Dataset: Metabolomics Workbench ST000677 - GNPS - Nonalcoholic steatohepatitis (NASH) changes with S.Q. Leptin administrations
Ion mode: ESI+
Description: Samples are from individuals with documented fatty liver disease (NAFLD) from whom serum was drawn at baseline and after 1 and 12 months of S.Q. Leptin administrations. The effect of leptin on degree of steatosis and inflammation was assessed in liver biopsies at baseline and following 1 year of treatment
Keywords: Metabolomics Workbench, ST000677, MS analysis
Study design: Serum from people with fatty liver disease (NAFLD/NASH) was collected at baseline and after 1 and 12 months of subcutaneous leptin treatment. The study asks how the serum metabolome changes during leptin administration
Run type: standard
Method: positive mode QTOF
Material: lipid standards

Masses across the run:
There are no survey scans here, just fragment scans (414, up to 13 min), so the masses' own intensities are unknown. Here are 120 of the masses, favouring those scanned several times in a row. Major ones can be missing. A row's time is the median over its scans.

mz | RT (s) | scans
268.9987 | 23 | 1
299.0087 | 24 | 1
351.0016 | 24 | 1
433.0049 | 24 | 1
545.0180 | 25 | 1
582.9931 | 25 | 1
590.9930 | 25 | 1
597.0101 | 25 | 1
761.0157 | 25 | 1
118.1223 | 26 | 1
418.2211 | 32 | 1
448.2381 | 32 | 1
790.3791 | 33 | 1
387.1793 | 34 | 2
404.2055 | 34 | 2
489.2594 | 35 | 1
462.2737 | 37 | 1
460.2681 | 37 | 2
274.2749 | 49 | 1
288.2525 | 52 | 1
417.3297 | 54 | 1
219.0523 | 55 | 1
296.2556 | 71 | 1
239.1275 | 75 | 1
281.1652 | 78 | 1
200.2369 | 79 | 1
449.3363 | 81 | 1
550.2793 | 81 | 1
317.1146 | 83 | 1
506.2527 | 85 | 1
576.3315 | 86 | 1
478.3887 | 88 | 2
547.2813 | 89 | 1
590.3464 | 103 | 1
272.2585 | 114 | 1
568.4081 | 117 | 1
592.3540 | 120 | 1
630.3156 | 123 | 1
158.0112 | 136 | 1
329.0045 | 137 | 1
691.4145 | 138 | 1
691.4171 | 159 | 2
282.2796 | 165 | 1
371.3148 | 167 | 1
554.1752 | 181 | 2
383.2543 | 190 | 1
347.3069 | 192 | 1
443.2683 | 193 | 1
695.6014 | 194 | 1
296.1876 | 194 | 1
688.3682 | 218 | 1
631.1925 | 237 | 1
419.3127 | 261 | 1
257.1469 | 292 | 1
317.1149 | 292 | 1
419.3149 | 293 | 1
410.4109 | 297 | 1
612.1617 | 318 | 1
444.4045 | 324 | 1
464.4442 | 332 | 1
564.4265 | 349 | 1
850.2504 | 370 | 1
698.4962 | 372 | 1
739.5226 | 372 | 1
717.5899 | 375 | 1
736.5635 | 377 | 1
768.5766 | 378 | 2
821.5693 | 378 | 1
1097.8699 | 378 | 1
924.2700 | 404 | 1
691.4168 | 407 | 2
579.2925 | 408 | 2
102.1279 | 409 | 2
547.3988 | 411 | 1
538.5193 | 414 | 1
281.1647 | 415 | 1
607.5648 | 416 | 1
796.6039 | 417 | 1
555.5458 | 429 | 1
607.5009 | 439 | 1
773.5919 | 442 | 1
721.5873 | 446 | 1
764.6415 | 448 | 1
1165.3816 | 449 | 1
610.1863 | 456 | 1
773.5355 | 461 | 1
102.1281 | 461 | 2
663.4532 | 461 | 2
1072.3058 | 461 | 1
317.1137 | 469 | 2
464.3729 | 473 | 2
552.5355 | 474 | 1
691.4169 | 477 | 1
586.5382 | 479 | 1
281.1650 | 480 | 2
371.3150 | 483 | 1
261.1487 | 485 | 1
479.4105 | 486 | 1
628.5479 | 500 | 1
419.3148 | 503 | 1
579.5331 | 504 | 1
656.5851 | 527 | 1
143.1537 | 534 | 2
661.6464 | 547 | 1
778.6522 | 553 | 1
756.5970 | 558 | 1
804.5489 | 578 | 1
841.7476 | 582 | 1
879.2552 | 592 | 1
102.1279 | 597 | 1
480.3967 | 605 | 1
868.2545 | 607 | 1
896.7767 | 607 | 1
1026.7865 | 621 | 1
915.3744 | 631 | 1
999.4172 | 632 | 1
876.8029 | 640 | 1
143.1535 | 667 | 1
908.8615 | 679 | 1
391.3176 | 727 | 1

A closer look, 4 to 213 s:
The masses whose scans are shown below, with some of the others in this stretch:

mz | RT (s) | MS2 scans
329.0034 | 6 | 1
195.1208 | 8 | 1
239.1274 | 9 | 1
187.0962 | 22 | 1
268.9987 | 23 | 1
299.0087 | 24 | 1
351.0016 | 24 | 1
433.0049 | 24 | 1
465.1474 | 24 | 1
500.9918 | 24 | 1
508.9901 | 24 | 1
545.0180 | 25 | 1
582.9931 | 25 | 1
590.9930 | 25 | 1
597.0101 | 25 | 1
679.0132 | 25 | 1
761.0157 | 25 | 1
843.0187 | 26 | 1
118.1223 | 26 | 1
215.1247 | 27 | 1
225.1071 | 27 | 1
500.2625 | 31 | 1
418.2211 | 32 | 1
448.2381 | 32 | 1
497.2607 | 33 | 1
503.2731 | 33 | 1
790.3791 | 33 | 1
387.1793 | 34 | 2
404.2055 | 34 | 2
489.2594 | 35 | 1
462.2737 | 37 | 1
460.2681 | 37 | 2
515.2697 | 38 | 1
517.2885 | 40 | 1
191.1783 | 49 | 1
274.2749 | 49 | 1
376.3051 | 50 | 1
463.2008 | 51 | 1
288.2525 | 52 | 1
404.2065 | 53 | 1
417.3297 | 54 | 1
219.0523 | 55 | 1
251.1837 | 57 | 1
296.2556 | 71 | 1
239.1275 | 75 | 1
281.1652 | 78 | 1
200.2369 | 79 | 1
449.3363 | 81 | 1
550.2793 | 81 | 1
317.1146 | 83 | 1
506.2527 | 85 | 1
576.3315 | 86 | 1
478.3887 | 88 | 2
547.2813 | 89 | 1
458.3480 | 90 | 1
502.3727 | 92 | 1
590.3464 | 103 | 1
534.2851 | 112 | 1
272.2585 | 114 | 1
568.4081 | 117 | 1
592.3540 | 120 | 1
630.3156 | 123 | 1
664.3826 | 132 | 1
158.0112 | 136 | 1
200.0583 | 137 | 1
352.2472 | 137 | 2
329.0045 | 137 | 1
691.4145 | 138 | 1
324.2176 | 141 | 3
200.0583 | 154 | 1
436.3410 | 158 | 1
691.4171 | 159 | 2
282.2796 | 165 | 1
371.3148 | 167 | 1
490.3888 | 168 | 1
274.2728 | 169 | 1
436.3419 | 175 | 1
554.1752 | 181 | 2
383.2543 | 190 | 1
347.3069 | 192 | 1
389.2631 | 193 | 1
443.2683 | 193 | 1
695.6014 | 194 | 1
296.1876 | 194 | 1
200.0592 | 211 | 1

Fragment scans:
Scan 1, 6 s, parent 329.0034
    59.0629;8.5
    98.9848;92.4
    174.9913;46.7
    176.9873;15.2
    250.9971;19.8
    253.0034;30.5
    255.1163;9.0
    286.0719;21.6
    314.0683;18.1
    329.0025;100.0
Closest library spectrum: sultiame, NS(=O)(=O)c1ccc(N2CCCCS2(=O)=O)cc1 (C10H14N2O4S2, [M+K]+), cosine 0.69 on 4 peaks; too weak to name it. Formula: undetermined.

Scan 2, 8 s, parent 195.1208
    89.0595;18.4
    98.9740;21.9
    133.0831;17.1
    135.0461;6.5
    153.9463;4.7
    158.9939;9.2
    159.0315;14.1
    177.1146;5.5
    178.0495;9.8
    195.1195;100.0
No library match. Formula: undetermined. By mass alone: 89.0595 C4H9O2+.

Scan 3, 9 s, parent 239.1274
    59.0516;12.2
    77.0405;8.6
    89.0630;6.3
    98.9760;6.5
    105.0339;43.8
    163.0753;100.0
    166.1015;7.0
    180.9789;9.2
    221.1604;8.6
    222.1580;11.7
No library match. Candidate ion formulas, none certain: C13H19O4+ 0.16.

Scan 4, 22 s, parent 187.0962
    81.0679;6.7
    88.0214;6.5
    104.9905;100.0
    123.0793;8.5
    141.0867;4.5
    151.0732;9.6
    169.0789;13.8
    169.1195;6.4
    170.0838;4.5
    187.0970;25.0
Ion formula probably C9H15O4+. This spectrum alone may not be enough to confirm it.

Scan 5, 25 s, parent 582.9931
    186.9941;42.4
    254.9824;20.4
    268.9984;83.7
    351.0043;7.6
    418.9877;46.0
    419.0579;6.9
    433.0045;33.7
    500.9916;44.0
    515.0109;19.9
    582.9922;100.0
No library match. Candidate ion formulas, none certain: C22H16O15PS+ 0.08.

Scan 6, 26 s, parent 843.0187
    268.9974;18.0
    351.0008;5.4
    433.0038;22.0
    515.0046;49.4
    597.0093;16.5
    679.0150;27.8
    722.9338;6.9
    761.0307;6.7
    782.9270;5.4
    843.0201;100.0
Reads as salt cluster ion (C20H30O20Na11+).

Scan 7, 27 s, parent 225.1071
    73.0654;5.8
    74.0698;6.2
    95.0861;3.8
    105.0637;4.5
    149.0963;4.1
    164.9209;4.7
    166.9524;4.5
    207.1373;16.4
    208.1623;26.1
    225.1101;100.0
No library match. Formula: undetermined. By mass alone: 149.0963 C10H13O+, 95.0861 C7H11+, 73.0654 C4H9O+.

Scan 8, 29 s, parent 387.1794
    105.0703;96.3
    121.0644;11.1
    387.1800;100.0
Likely formula C22H26O6 ([M+H]+, ion C22H27O6+).
Peak assignments: m/z 387.1800 precursor; m/z 121.0644 C8H9O+; m/z 105.0703 C8H9+
Structure candidates for C22H26O6 [M+H]+, most likely first: 0.51 Cc1ccc(C2OC3COC(c4ccc(C)cc4)OC3C(C(O)CO)O2)cc1; 0.05 Cc1ccc(C2OCC(C3OC(c4ccc(C)cc4)OC3C(O)CO)O2)cc1; 0.04 Cc1ccc(C2OCC(C(O)C(O)C3COC(c4ccc(C)cc4)O3)O2)cc1; 0.40 something else

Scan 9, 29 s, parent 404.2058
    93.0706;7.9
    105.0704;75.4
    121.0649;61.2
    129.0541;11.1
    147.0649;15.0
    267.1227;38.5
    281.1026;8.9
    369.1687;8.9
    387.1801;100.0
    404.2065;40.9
Comes out with scan 8, and the two masses fit one molecule, C22H26O6, as [M+H]+ there and [M+NH4]+ here. The ion is then C22H30NO6+.
Peak assignments: m/z 404.2065 precursor; m/z 387.1801 C22H27O6+ (loss of NH3); m/z 369.1687 C22H25O5+ (loss of H2O + NH3); m/z 281.1026 C14H17O6+; m/z 267.1227 C14H19O5+; m/z 147.0649 C6H11O4+; m/z 129.0541 C6H9O3+; m/z 121.0649 C8H9O+; m/z 105.0704 C8H9+; m/z 93.0706 C7H9+
Structure candidates for C22H26O6 [M+NH4]+, most likely first: 0.47 Cc1ccc(C2OC3COC(c4ccc(C)cc4)OC3C(C(O)CO)O2)cc1; 0.06 Cc1cccc(C2OC3COC(c4cccc(C)c4)OC3C(C(O)CO)O2)c1; 0.05 Cc1ccccc1C1OC2COC(c3ccccc3C)OC2C(C(O)CO)O1; 0.04 Cc1ccc(C2OCC(C3OC(c4ccc(C)cc4)OC3C(O)CO)O2)cc1; 0.38 something else

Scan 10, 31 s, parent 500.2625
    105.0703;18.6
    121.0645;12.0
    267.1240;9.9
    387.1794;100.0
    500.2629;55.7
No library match. Candidate ion formulas, none certain: C26H39NNaO7+ 0.08. By mass alone: 105.0703 C8H9+.

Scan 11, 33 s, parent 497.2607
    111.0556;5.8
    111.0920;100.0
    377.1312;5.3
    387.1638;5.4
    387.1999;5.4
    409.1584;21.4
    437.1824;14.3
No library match. Formula: undetermined. By mass alone: 111.0920 C6H11N2+, 111.0556 C5H7N2O+.

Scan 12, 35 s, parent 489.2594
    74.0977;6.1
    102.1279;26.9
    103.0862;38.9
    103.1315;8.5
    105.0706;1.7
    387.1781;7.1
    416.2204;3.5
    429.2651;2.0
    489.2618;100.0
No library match. Candidate ion formulas, none certain: C26H37N2O7+ 0.12. By mass alone: 103.0862 C4H11N2O+, 102.1279 C6H16N+.

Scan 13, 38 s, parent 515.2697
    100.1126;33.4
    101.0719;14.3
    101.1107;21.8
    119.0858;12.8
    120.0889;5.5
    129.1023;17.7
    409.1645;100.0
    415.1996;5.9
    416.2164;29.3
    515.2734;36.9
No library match. Formula: undetermined. By mass alone: 129.1023 C6H13N2O+, 119.0858 C9H11+, 100.1126 C6H14N+.

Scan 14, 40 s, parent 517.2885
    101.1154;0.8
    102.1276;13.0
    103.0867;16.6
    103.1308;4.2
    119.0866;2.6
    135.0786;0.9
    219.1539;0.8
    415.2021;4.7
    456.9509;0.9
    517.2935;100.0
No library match. Formula: undetermined. By mass alone: 103.0867 C4H11N2O+, 102.1276 C6H16N+.

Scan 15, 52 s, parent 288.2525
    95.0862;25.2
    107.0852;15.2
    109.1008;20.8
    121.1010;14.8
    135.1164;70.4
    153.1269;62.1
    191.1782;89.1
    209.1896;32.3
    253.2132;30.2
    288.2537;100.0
The ion is C16H34NO3+.
Peak assignments: m/z 288.2537 precursor; m/z 209.1896 C14H25O+; m/z 191.1782 C14H23+; m/z 153.1269 C10H17O+; m/z 135.1164 C10H15+; m/z 121.1010 C9H13+; m/z 109.1008 C8H13+; m/z 107.0852 C8H11+; m/z 95.0862 C7H11+

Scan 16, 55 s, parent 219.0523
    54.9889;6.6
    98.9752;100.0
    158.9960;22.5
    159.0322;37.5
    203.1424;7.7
Reads as metal adduct ion.

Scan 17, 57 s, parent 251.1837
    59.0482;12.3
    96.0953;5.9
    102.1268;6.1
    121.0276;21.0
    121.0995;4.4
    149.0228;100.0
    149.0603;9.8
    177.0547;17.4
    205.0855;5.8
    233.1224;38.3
Ion formula probably C12H27O5+. This spectrum alone may not be enough to confirm it. Some main peaks are unassigned, so the spectrum may be mixed.

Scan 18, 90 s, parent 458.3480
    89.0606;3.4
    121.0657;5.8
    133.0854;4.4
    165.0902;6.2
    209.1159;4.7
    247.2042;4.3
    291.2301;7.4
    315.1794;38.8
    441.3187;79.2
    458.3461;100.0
Likely formula C25H44O6 ([M+NH4]+, ion C25H48NO6+). Likely class: Benzene and substituted derivatives.
Peak assignments: m/z 458.3461 precursor; m/z 441.3187 C25H45O6+ (loss of NH3); m/z 315.1794 C16H27O6+; m/z 247.2042 C17H27O+; m/z 209.1159 C12H17O3+; m/z 165.0902 C10H13O2+
Structure candidates for C25H44O6 [M+NH4]+, most likely first: 0.50 CCCCCCC(C)(C)c1ccc(OCCOCCOCCOCCOCCO)cc1; 0.06 CCCCCCCCCc1ccc(OCCOCCOCCOCCOCCO)cc1; 0.04 CCC(C)CCC(CC)c1ccc(OCCOCCOCCOCCOCCO)cc1; 0.04 CCCCCC(C)(CC)c1ccc(OCCOCCOCCOCCOCCO)cc1; 0.36 something else

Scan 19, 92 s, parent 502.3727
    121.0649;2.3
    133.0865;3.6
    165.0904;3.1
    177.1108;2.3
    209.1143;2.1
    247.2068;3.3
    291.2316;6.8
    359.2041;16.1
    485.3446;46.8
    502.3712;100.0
Likely formula C27H48O7 ([M+NH4]+, ion C27H52NO7+). Likely class: Benzene and substituted derivatives.
Peak assignments: m/z 502.3712 precursor; m/z 485.3446 C27H49O7+ (loss of NH3); m/z 359.2041 C18H31O7+; m/z 247.2068 C17H27O+; m/z 165.0904 C10H13O2+; m/z 121.0649 C8H9O+
Structure candidates for C27H48O7 [M+NH4]+, most likely first: 0.13 CCCCCCC(C)(C)c1ccc(OCCOCCOCCOCCOCCOCCO)cc1; 0.12 CCCCCCCCCc1ccc(OCCOCCOCCOCCOCCOCCO)cc1; 0.75 something else

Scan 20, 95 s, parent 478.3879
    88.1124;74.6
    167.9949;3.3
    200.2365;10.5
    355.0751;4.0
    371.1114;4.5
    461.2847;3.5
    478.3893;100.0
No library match. Candidate ion formulas, none certain: C29H52NO4+ 0.25. By mass alone: 88.1124 C5H14N+.

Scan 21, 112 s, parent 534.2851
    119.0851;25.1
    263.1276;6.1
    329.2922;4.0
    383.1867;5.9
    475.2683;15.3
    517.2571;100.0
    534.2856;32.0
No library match. Formula: undetermined. Mass differences fit NH3 to 517.2571. By mass alone: 119.0851 C9H11+.

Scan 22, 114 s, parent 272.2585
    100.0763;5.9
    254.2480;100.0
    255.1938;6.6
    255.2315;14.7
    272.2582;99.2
Ion formula probably C16H34NO2+. This spectrum alone may not be enough to confirm it.
Peak assignments: m/z 272.2582 precursor; m/z 255.2315 C16H31O2+ (loss of NH3); m/z 254.2480 C16H32NO+ (loss of H2O)

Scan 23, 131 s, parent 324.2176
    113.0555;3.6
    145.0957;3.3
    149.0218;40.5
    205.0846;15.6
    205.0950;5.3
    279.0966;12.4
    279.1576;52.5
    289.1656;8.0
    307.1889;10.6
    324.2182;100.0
Ion formula probably C18H30NO4+. This spectrum alone may not be enough to confirm it.

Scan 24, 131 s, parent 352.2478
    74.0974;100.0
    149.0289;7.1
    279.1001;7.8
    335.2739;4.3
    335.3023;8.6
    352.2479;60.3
Ion formula probably C20H34NO4+. This spectrum alone may not be enough to confirm it.

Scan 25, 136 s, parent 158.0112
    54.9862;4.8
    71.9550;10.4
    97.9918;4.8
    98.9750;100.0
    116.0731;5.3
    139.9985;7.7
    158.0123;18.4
Reads as calcium adduct ion (CaC2H6N4O2+).

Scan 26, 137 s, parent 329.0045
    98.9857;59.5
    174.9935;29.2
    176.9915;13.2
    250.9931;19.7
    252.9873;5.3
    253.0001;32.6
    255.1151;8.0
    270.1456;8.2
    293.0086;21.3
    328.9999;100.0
Likely formula C10H14N2O4S2 ([M+K]+, ion C10H14KN2O4S2+).

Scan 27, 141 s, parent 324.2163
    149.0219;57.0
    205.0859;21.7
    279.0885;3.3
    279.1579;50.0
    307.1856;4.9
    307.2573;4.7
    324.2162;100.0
Ion formula probably C18H30NO4+. This scan alone may not settle the call.

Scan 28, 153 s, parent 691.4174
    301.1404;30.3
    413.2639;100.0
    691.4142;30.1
The ion is C40H60NaO8+.
Peak assignments: m/z 691.4142 precursor; m/z 413.2639 C24H38NaO4+; m/z 301.1404 C16H22NaO4+

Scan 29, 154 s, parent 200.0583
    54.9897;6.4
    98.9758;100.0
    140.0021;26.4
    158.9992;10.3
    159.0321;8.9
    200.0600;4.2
Reads as calcium adduct ion (CaC7H14NO3+).

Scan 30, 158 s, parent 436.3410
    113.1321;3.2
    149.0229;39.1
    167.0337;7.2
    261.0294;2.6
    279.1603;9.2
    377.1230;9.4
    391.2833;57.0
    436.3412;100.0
Ion formula probably C26H46NO4+. This spectrum alone may not be enough to confirm it.
Peak assignments: m/z 436.3412 precursor; m/z 391.2833 C24H39O4+ (loss of C2H7N); m/z 279.1603 C16H23O4+; m/z 167.0337 C8H7O4+; m/z 149.0229 C8H5O3+; m/z 113.1321 C8H17+

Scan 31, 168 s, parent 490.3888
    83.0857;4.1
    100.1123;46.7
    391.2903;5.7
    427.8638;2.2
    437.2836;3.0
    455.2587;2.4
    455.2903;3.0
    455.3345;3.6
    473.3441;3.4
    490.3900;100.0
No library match. Formula: undetermined. By mass alone: 100.1123 C6H14N+, 83.0857 C6H11+.

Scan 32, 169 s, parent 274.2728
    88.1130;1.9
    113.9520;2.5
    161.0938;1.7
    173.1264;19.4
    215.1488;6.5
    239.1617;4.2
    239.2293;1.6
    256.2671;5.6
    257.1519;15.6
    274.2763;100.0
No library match. Formula: undetermined.

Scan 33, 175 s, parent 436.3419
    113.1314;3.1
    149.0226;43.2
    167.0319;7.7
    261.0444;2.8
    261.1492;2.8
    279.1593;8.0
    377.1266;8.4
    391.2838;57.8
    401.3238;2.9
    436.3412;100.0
Likely formula C26H42O4 ([M+NH4]+, ion C26H46NO4+). Likely class: Benzene and substituted derivatives.
Peak assignments: m/z 436.3412 precursor; m/z 391.2838 C24H39O4+ (loss of C2H7N); m/z 279.1593 C16H23O4+; m/z 149.0226 C8H5O3+; m/z 113.1314 C8H17+

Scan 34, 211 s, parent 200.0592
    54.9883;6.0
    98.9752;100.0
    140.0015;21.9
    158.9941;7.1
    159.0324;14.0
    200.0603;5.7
Reads as calcium adduct ion (CaC7H14NO3+).

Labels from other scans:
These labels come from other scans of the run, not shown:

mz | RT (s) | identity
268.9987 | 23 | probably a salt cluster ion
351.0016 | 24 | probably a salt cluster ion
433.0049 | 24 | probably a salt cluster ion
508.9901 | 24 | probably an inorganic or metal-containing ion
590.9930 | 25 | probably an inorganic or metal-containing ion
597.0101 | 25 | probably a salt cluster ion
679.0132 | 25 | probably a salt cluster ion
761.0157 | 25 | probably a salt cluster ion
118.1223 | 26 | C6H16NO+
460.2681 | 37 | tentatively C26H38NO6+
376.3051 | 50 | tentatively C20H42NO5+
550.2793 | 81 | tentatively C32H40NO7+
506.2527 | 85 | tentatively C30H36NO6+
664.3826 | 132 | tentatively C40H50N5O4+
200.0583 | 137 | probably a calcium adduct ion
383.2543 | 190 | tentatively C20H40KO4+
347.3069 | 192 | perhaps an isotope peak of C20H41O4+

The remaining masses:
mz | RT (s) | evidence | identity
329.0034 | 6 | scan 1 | unknown
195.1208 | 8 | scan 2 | unknown
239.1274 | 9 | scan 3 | unknown
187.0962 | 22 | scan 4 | tentatively C9H15O4+
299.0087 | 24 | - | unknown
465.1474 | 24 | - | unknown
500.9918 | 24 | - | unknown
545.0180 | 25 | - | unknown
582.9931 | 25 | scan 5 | unknown
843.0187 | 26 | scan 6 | probably a salt cluster ion
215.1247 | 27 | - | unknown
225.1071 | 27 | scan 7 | unknown
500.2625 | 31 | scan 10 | unknown
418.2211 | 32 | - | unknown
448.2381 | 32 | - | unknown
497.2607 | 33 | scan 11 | unknown
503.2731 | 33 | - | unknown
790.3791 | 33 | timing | probably [2M+NH4]+ of the molecule that gives 387.1793 (C22H26O6)
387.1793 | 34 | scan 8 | probably C22H26O6 [M+H]+
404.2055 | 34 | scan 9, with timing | probably [M+NH4]+ of the molecule that gives 387.1793 (C22H26O6)
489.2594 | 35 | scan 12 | unknown
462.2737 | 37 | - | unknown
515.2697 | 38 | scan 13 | unknown
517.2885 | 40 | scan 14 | unknown
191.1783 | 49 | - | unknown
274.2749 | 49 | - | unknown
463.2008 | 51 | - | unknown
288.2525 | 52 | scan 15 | C16H34NO3+
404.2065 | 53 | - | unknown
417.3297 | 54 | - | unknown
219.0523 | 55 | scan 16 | probably a metal adduct ion
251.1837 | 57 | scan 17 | tentatively C12H27O5+ (the spectrum may be mixed)
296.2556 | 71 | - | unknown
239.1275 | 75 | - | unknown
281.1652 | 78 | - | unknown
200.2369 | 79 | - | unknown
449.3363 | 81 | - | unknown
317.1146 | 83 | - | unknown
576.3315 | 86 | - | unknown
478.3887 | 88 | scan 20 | unknown
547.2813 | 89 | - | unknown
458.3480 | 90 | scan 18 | probably C25H44O6 [M+NH4]+
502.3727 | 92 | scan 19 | probably C27H48O7 [M+NH4]+
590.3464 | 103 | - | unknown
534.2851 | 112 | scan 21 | unknown
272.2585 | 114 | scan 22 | tentatively C16H34NO2+
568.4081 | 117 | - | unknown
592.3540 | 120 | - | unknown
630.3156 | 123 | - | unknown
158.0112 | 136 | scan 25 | probably a calcium adduct ion
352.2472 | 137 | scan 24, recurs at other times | tentatively C20H34NO4+ (perhaps background, or a peak's tail)
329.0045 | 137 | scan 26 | probably C10H14N2O4S2 [M+K]+
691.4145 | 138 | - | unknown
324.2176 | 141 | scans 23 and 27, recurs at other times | tentatively C18H30NO4+ (perhaps background, or a peak's tail)
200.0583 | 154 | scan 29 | probably a calcium adduct ion
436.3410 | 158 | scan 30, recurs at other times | tentatively C26H46NO4+ (perhaps background, or a peak's tail)
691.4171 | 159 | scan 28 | C40H60NaO8+
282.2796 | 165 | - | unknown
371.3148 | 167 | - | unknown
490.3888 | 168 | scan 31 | unknown
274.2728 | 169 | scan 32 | unknown
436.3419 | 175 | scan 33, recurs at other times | probably C26H42O4 [M+NH4]+ (perhaps background, or a peak's tail)
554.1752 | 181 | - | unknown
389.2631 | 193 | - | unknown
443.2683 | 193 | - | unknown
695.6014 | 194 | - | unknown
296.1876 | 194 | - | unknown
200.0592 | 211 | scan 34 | probably a calcium adduct ion

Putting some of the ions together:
- At 34 s, 3 masses probably come from one molecule, C22H26O6: 387.1793 [M+H]+, 404.2055 [M+NH4]+ and 790.3791 [2M+NH4]+.